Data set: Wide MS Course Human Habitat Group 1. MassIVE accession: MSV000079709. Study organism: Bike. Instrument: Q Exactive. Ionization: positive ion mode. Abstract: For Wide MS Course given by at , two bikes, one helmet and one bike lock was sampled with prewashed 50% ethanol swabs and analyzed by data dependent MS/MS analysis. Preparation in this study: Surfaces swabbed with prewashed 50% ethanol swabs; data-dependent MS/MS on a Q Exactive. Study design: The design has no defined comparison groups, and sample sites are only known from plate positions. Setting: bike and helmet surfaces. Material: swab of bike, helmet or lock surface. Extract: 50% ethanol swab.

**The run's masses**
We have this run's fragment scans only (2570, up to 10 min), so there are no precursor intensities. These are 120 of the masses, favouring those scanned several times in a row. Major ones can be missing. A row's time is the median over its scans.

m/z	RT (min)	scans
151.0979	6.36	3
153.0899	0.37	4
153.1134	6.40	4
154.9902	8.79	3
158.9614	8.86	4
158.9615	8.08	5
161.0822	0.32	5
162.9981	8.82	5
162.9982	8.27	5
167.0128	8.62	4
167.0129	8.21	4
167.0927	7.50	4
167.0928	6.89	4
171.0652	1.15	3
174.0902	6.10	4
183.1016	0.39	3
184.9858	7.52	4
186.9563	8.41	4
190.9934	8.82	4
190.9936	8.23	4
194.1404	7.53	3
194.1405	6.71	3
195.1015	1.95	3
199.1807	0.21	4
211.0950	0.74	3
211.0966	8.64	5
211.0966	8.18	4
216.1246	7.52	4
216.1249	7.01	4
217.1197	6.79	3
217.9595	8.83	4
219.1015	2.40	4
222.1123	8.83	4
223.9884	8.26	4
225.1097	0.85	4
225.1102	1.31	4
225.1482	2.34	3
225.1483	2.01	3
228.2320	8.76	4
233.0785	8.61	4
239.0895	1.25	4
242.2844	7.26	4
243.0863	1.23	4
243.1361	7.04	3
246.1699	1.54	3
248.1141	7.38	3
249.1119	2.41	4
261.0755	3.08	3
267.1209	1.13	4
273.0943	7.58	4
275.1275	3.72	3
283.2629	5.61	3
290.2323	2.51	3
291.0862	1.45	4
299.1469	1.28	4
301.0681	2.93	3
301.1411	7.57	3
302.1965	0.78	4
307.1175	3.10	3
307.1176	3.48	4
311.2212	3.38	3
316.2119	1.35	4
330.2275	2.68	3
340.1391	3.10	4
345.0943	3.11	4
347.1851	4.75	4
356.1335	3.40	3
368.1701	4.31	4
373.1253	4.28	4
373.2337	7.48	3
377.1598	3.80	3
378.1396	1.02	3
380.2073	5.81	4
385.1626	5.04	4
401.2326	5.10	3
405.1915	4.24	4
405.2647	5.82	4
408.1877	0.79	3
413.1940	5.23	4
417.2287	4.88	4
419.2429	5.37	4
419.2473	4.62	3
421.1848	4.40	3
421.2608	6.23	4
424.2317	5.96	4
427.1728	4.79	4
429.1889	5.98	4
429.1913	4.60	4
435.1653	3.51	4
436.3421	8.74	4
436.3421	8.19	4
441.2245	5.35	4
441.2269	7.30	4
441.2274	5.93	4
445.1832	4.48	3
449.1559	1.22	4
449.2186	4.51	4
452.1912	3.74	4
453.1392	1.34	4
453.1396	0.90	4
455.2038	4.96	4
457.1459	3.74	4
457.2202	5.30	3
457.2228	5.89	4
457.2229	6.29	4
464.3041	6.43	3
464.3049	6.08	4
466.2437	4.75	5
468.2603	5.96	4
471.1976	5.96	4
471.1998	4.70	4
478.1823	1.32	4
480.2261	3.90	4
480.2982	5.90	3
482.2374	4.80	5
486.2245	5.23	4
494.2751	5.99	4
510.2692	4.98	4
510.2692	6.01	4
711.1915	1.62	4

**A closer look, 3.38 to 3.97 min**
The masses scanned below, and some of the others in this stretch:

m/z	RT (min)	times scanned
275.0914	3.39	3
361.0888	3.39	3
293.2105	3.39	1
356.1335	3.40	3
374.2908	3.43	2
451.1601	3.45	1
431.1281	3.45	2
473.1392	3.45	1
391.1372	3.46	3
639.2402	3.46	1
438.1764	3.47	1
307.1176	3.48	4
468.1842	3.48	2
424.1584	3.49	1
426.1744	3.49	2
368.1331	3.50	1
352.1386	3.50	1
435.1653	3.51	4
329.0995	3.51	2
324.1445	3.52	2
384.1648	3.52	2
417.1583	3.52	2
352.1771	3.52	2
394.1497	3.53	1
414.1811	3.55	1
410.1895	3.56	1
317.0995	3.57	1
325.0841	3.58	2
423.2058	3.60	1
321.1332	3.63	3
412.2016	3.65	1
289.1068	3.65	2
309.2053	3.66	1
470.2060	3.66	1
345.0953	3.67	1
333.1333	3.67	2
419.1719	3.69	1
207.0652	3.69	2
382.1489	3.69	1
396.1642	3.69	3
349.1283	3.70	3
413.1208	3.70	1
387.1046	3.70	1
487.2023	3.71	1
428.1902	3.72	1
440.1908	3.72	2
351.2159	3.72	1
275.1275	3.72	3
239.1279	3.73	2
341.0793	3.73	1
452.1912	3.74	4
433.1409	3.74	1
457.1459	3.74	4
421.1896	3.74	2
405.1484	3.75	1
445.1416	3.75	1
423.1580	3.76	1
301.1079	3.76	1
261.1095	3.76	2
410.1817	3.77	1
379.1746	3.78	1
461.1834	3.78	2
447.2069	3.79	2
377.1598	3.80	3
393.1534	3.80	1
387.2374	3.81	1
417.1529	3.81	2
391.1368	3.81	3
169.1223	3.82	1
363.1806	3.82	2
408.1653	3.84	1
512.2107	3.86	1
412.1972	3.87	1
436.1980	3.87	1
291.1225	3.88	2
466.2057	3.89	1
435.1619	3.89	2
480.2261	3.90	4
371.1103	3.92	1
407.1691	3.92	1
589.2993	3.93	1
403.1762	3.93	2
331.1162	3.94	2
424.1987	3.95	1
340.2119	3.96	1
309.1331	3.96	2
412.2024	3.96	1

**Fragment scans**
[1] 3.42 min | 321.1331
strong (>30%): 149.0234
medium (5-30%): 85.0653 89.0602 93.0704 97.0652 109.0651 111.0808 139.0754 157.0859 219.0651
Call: C17H21O6+; most likely C17H20O6 as [M+H]+. No structure assigned.

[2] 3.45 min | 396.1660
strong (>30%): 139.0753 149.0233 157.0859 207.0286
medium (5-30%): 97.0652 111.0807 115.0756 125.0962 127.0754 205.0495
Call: C19H26NO8+; most likely C19H22O8 as [M+NH4]+. No structure assigned.

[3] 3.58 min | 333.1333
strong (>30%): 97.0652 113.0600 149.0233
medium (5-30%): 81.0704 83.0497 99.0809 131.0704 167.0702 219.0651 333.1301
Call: Best ion formula, uncertain: C18H21O6+.

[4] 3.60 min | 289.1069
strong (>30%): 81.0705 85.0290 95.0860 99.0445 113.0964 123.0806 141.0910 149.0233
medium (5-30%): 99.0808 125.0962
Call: Best ion formula, uncertain: C16H17O5+.

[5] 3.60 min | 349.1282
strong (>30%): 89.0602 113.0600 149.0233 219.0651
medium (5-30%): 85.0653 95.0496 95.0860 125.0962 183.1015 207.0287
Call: Best ion formula, uncertain: C18H21O7+. Another ion of the same compound would help confirm this.

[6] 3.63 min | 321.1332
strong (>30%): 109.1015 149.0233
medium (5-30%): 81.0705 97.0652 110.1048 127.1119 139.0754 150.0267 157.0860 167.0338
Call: C17H21O6+; most likely C17H20O6 as [M+H]+. No structure assigned. Likely class: Benzene and substituted derivatives.

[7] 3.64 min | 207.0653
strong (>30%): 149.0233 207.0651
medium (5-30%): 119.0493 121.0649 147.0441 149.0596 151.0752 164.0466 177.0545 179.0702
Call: Fragments: 179.0702 C10H11O3+, 149.0596 C9H9O2+. Ion formula C11H11O4+; adduct and structure open.

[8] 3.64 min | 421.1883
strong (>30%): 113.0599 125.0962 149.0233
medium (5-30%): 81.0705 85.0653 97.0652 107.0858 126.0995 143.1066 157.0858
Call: Candidate ion formulas, none certain: C21H30N2O5P+, score 0.19. Fragments with one fitting formula: 157.0858 C8H13O3+, 113.0599 C6H9O2+, 107.0858 C8H11+, 97.0652 C6H9O+, 81.0705 C6H9+.

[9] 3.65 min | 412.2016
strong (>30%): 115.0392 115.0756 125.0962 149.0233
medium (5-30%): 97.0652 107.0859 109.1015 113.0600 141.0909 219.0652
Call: Fragments with one fitting formula: 115.0756 C6H11O2+, 115.0392 C5H7O3+, 113.0600 C6H9O2+, 109.1015 C8H13+, 97.0652 C6H9O+.

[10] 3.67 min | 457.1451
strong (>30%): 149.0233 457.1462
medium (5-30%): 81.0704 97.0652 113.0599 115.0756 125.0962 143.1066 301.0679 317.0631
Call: Candidate ion formulas, none certain: C19H25N2O11+, score 0.65. Top candidate: [M+H]+ of C19H24N2O11. Fragments with one fitting formula: 143.1066 C8H15O2+, 115.0756 C6H11O2+, 113.0599 C6H9O2+, 97.0652 C6H9O+, 81.0704 C6H9+.

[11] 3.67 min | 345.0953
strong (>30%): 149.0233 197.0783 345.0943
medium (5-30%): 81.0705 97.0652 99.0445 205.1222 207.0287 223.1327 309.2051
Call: Fragments with one fitting formula: 99.0445 C5H7O2+, 97.0652 C6H9O+, 81.0705 C6H9+.

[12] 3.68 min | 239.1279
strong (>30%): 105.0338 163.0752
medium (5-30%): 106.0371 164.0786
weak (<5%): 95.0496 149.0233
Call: C13H19O4+; most likely C13H18O4 as [M+H]+. No structure assigned. Likely class: Benzene and substituted derivatives.

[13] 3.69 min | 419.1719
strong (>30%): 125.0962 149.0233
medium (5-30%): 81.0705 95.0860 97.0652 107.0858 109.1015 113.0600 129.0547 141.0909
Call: Candidate ion formulas, none certain: C22H27O8+, score 0.25. Fragments with one fitting formula: 129.0547 C6H9O3+, 113.0600 C6H9O2+, 107.0858 C8H11+, 97.0652 C6H9O+, 81.0705 C6H9+.

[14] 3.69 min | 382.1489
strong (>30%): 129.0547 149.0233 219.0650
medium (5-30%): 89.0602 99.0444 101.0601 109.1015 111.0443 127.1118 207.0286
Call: Best ion formula, uncertain: C18H24NO8+.

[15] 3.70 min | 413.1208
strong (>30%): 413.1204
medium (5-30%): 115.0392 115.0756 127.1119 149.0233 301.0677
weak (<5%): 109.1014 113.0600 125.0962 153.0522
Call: C20H22NaO8+; most likely C20H22O8 as [M+Na]+. No structure assigned.
Possible structures for C20H22O8 [M+Na]+ (probability):
- C=CCOC(=O)C(C)OC(=O)c1ccccc1C(=O)OC(C)C(=O)OCC=C, p=0.07
- CCOC(=O)C(C)=COC(=O)c1ccccc1C(=O)OC=C(C)C(=O)OCC, p=0.06
- C=C(C)C(=O)C(O)COC(=O)c1ccccc1C(=O)OCC(O)C(=O)C(=C)C, p=0.05
- C=C(CCCO)C(=O)OC(=O)c1ccccc1C(=O)OC(=O)C(=C)CCCO, p=0.03
- bis(2-hydroxy-3-oxohex-4-enyl) benzene-1,2-dicarboxylate, CC=CC(=O)C(O)COC(=O)c1ccccc1C(=O)OCC(O)C(=O)C=CC, p=0.03
- other, p=0.76

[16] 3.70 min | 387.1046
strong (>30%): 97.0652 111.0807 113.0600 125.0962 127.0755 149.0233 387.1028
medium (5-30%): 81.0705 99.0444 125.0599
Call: Best ion formula, uncertain: C18H20NaO8+.

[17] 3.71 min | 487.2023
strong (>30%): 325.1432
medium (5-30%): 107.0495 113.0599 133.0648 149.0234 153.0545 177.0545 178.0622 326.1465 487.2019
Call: Fragments with one fitting formula: 153.0545 C8H9O3+, 113.0599 C6H9O2+, 107.0495 C7H7O+.

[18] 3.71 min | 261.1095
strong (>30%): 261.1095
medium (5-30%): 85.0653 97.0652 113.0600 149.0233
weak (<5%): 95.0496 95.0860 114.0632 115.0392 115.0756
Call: Best ion formula, uncertain: C13H18NaO4+.

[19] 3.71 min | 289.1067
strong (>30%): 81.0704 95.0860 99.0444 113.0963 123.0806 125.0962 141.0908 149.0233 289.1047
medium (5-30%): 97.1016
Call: Fragments: 141.0908 C8H13O2+, 95.0860 C7H11+, 81.0704 C6H9+. Best ion formula, uncertain: C16H17O5+.

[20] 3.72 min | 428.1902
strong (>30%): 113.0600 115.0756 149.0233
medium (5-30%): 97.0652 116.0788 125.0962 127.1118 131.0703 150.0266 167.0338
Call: C20H30NO9+; most likely C20H26O9 as [M+NH4]+. No structure assigned.

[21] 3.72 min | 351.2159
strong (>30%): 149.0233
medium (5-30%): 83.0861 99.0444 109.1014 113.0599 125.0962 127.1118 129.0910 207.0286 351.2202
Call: Assigned ions: 127.1118 C8H15O+, 113.0599 C6H9O2+, 109.1014 C8H13+, 99.0444 C5H7O2+. C20H31O5+; most likely C20H30O5 as [M+H]+. No structure assigned.

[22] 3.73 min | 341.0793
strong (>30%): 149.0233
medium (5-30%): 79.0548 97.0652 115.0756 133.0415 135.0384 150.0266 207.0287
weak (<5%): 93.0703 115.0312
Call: Fragments with one fitting formula: 115.0756 C6H11O2+, 97.0652 C6H9O+, 79.0548 C6H7+.

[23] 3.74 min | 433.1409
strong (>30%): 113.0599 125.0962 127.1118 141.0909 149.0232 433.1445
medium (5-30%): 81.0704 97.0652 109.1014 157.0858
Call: Candidate ion formulas, none certain: C22H26O7P+, score 0.78. Fragments with one fitting formula: 127.1118 C8H15O+, 113.0599 C6H9O2+, 109.1014 C8H13+, 97.0652 C6H9O+, 81.0704 C6H9+.

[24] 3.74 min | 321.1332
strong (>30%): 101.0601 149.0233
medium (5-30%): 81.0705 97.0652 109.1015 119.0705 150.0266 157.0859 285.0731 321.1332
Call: C17H21O6+; most likely C17H20O6 as [M+H]+. No structure assigned. Likely class: Benzene and substituted derivatives.

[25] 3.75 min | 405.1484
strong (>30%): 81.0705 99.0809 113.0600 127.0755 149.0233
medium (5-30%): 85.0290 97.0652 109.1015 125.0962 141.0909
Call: Candidate ion formulas, none certain: C28H21O3+, score 0.75; C20H25N2O5S+, score 0.17. Under C28H21O3+: fragment formulas: 113.0600 C6H9O2+, 85.0290 C4H5O2+, 81.0705 C6H9+.

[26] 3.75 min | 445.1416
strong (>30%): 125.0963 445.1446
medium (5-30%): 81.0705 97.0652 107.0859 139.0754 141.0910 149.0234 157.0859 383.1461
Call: Candidate ion formulas, none certain: C16H26N2NaO11+, score 0.19. Fragments with one fitting formula: 157.0859 C8H13O3+, 141.0910 C8H13O2+, 107.0859 C8H11+, 97.0652 C6H9O+, 81.0705 C6H9+.

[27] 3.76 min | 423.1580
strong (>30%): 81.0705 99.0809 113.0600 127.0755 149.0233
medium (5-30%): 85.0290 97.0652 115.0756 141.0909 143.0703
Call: Candidate ion formulas, none certain: C20H27N2O6S+, score 0.58; C28H23O4+, score 0.37. Top candidate: [M+H]+ of C20H26N2O6S. Fragments with one fitting formula: 127.0755 C7H11O2+, 113.0600 C6H9O2+, 99.0809 C6H11O+, 85.0290 C4H5O2+, 81.0705 C6H9+.

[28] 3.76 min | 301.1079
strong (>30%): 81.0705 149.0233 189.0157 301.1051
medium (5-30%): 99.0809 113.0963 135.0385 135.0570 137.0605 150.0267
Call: Best ion formula, uncertain: C17H17O5+. This scan alone may not settle the call.

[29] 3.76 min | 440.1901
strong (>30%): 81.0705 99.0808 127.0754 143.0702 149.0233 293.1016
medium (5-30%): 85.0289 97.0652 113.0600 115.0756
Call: Fragment formulas: 293.1016 C15H17O6+, 143.0702 C7H11O3+, 127.0754 C7H11O2+, 115.0756 C6H11O2+, 99.0808 C6H11O+, 81.0705 C6H9+. C21H30NO9+; most likely C21H26O9 as [M+NH4]+. No structure assigned.

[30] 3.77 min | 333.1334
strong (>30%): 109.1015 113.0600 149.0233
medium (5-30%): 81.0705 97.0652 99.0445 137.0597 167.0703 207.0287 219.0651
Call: Assigned product ions: 113.0600 C6H9O2+, 109.1015 C8H13+, 99.0445 C5H7O2+. Best ion formula, uncertain: C18H21O6+.

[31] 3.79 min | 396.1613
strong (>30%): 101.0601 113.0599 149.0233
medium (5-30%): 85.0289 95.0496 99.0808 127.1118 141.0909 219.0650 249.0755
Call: Fragments with one fitting formula: 141.0909 C8H13O2+, 127.1118 C8H15O+, 113.0599 C6H9O2+, 101.0601 C5H9O2+, 95.0496 C6H7O+.

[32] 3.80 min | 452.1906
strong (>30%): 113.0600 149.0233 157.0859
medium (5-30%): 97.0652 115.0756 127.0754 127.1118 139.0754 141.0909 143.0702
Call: Candidate ion formulas, none certain: C22H30NO9+, score 0.72. Top candidate: [M+NH4]+ of C22H26O9. Under C22H30NO9+: assigned ions: 157.0859 C8H13O3+, 141.0909 C8H13O2+, 139.0754 C8H11O2+, 127.1118 C8H15O+, 113.0600 C6H9O2+, 97.0652 C6H9O+.

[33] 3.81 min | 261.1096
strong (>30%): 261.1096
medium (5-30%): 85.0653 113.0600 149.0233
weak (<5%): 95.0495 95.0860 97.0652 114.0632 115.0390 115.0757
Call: Best ion formula, uncertain: C13H18NaO4+.

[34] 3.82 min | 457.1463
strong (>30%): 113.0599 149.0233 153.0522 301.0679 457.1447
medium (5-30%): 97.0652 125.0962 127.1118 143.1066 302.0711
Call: Candidate ion formulas, none certain: C22H26NaO9+, score 0.22. Fragments with one fitting formula: 143.1066 C8H15O2+, 127.1118 C8H15O+, 113.0599 C6H9O2+, 97.0652 C6H9O+.

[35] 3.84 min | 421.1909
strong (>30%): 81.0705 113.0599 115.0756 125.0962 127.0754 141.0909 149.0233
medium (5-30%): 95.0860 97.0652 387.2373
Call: Fragments with one fitting formula: 141.0909 C8H13O2+, 127.0754 C7H11O2+, 115.0756 C6H11O2+, 113.0599 C6H9O2+, 81.0705 C6H9+.

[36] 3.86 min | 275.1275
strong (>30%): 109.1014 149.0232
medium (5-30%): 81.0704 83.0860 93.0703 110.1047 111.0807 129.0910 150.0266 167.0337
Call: Peaks explained: 167.0337 C8H7O4+, 111.0807 C7H11O+, 109.1014 C8H13+, 93.0703 C7H9+, 83.0860 C6H11+, 81.0704 C6H9+. C16H19O4+; most likely C16H18O4 as [M+H]+. No structure assigned.

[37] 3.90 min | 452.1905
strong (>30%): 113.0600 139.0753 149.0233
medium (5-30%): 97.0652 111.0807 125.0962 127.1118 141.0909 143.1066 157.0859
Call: Candidate ion formulas, none certain: C22H30NO9+, score 0.67. Top candidate: [M+NH4]+ of C22H26O9. Fragments with one fitting formula: 157.0859 C8H13O3+, 141.0909 C8H13O2+, 127.1118 C8H15O+, 113.0600 C6H9O2+, 97.0652 C6H9O+.

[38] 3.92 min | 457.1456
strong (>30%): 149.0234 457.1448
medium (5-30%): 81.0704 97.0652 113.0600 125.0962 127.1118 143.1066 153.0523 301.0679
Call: Candidate ion formulas, none certain: C22H26NaO9+, score 0.17. Fragments with one fitting formula: 143.1066 C8H15O2+, 127.1118 C8H15O+, 113.0600 C6H9O2+, 97.0652 C6H9O+, 81.0704 C6H9+.

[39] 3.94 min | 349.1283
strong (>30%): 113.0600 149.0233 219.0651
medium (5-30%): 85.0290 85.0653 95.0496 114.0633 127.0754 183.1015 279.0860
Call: Best ion formula, uncertain: C18H21O7+. Another ion of the same compound would help confirm this.

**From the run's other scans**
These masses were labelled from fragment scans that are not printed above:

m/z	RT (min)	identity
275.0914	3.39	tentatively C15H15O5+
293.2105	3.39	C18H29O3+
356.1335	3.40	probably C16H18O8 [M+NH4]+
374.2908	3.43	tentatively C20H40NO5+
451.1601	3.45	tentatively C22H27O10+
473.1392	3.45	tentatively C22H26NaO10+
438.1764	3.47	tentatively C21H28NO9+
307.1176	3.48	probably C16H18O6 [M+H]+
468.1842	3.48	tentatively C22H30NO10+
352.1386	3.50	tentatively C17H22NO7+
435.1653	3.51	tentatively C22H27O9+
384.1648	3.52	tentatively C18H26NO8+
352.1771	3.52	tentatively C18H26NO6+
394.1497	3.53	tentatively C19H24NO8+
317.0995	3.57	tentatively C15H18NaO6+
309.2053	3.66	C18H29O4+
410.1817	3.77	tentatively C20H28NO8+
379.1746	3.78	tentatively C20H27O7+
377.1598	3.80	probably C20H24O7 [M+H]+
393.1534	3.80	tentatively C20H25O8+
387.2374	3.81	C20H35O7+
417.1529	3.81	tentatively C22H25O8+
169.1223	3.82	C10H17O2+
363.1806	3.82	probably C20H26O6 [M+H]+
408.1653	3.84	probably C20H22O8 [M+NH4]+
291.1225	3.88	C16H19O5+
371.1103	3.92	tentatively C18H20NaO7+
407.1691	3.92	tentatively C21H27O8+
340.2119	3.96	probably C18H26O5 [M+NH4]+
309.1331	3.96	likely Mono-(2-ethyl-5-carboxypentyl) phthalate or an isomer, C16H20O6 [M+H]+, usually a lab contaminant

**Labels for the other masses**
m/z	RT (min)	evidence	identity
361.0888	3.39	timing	probably [M+Na]+ of the molecule that gives 356.1335 (C16H18O8)
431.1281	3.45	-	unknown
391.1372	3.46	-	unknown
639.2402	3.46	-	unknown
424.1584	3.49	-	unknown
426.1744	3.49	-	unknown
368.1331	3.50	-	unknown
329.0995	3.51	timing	probably [M+Na]+ of the molecule that gives 307.1176 (C16H18O6)
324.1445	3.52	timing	probably [M+NH4]+ of the molecule that gives 307.1176 (C16H18O6)
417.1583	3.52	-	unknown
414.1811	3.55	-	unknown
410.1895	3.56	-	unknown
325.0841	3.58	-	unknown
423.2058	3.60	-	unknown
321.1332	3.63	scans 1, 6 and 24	probably C17H20O6 [M+H]+
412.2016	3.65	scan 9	unknown
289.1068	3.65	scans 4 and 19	tentatively C16H17O5+
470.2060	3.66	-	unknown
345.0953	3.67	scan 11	unknown
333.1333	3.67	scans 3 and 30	tentatively C18H21O6+
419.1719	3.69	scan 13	unknown
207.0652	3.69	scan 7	C11H11O4+
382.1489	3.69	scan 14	tentatively C18H24NO8+
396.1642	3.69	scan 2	probably C19H22O8 [M+NH4]+
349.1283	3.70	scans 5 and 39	tentatively C18H21O7+
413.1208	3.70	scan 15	probably C20H22O8 [M+Na]+
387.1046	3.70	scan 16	tentatively C18H20NaO8+
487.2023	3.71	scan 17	unknown
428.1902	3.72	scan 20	probably C20H26O9 [M+NH4]+
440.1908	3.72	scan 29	probably C21H26O9 [M+NH4]+
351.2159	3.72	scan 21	probably C20H30O5 [M+H]+
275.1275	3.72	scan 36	probably C16H18O4 [M+H]+
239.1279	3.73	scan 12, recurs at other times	probably C13H18O4 [M+H]+ (perhaps background, or a peak's tail)
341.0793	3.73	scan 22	unknown
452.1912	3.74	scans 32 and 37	unknown
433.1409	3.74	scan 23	unknown
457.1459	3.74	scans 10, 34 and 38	unknown
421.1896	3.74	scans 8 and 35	unknown
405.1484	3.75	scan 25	unknown
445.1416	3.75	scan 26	unknown
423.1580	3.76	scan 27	unknown
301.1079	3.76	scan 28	tentatively C17H17O5+
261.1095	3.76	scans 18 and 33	tentatively C13H18NaO4+
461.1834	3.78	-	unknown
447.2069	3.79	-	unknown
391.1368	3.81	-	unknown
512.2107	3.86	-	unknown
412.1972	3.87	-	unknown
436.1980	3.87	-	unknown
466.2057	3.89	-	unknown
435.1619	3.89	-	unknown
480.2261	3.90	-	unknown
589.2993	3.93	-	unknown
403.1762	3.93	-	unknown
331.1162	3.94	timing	probably [M+Na]+ of the molecule that gives 309.1331 (likely Mono-(2-ethyl-5-carboxypentyl) phthalate or an isomer), usually a lab contaminant
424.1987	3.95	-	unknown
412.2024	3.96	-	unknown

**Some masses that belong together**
- At 3.40 min, 2 masses probably come from one molecule, C16H18O8: 356.1335 [M+NH4]+ and 361.0888 [M+Na]+.
- At 3.48 min, 3 masses probably come from one molecule, C16H18O6: 307.1176 [M+H]+, 329.0995 [M+Na]+ and 324.1445 [M+NH4]+.
- At 3.96 min, 2 masses probably come from one molecule, likely Mono-(2-ethyl-5-carboxypentyl) phthalate or an isomer (C16H20O6), usually a lab contaminant: 309.1331 [M+H]+ and 331.1162 [M+Na]+.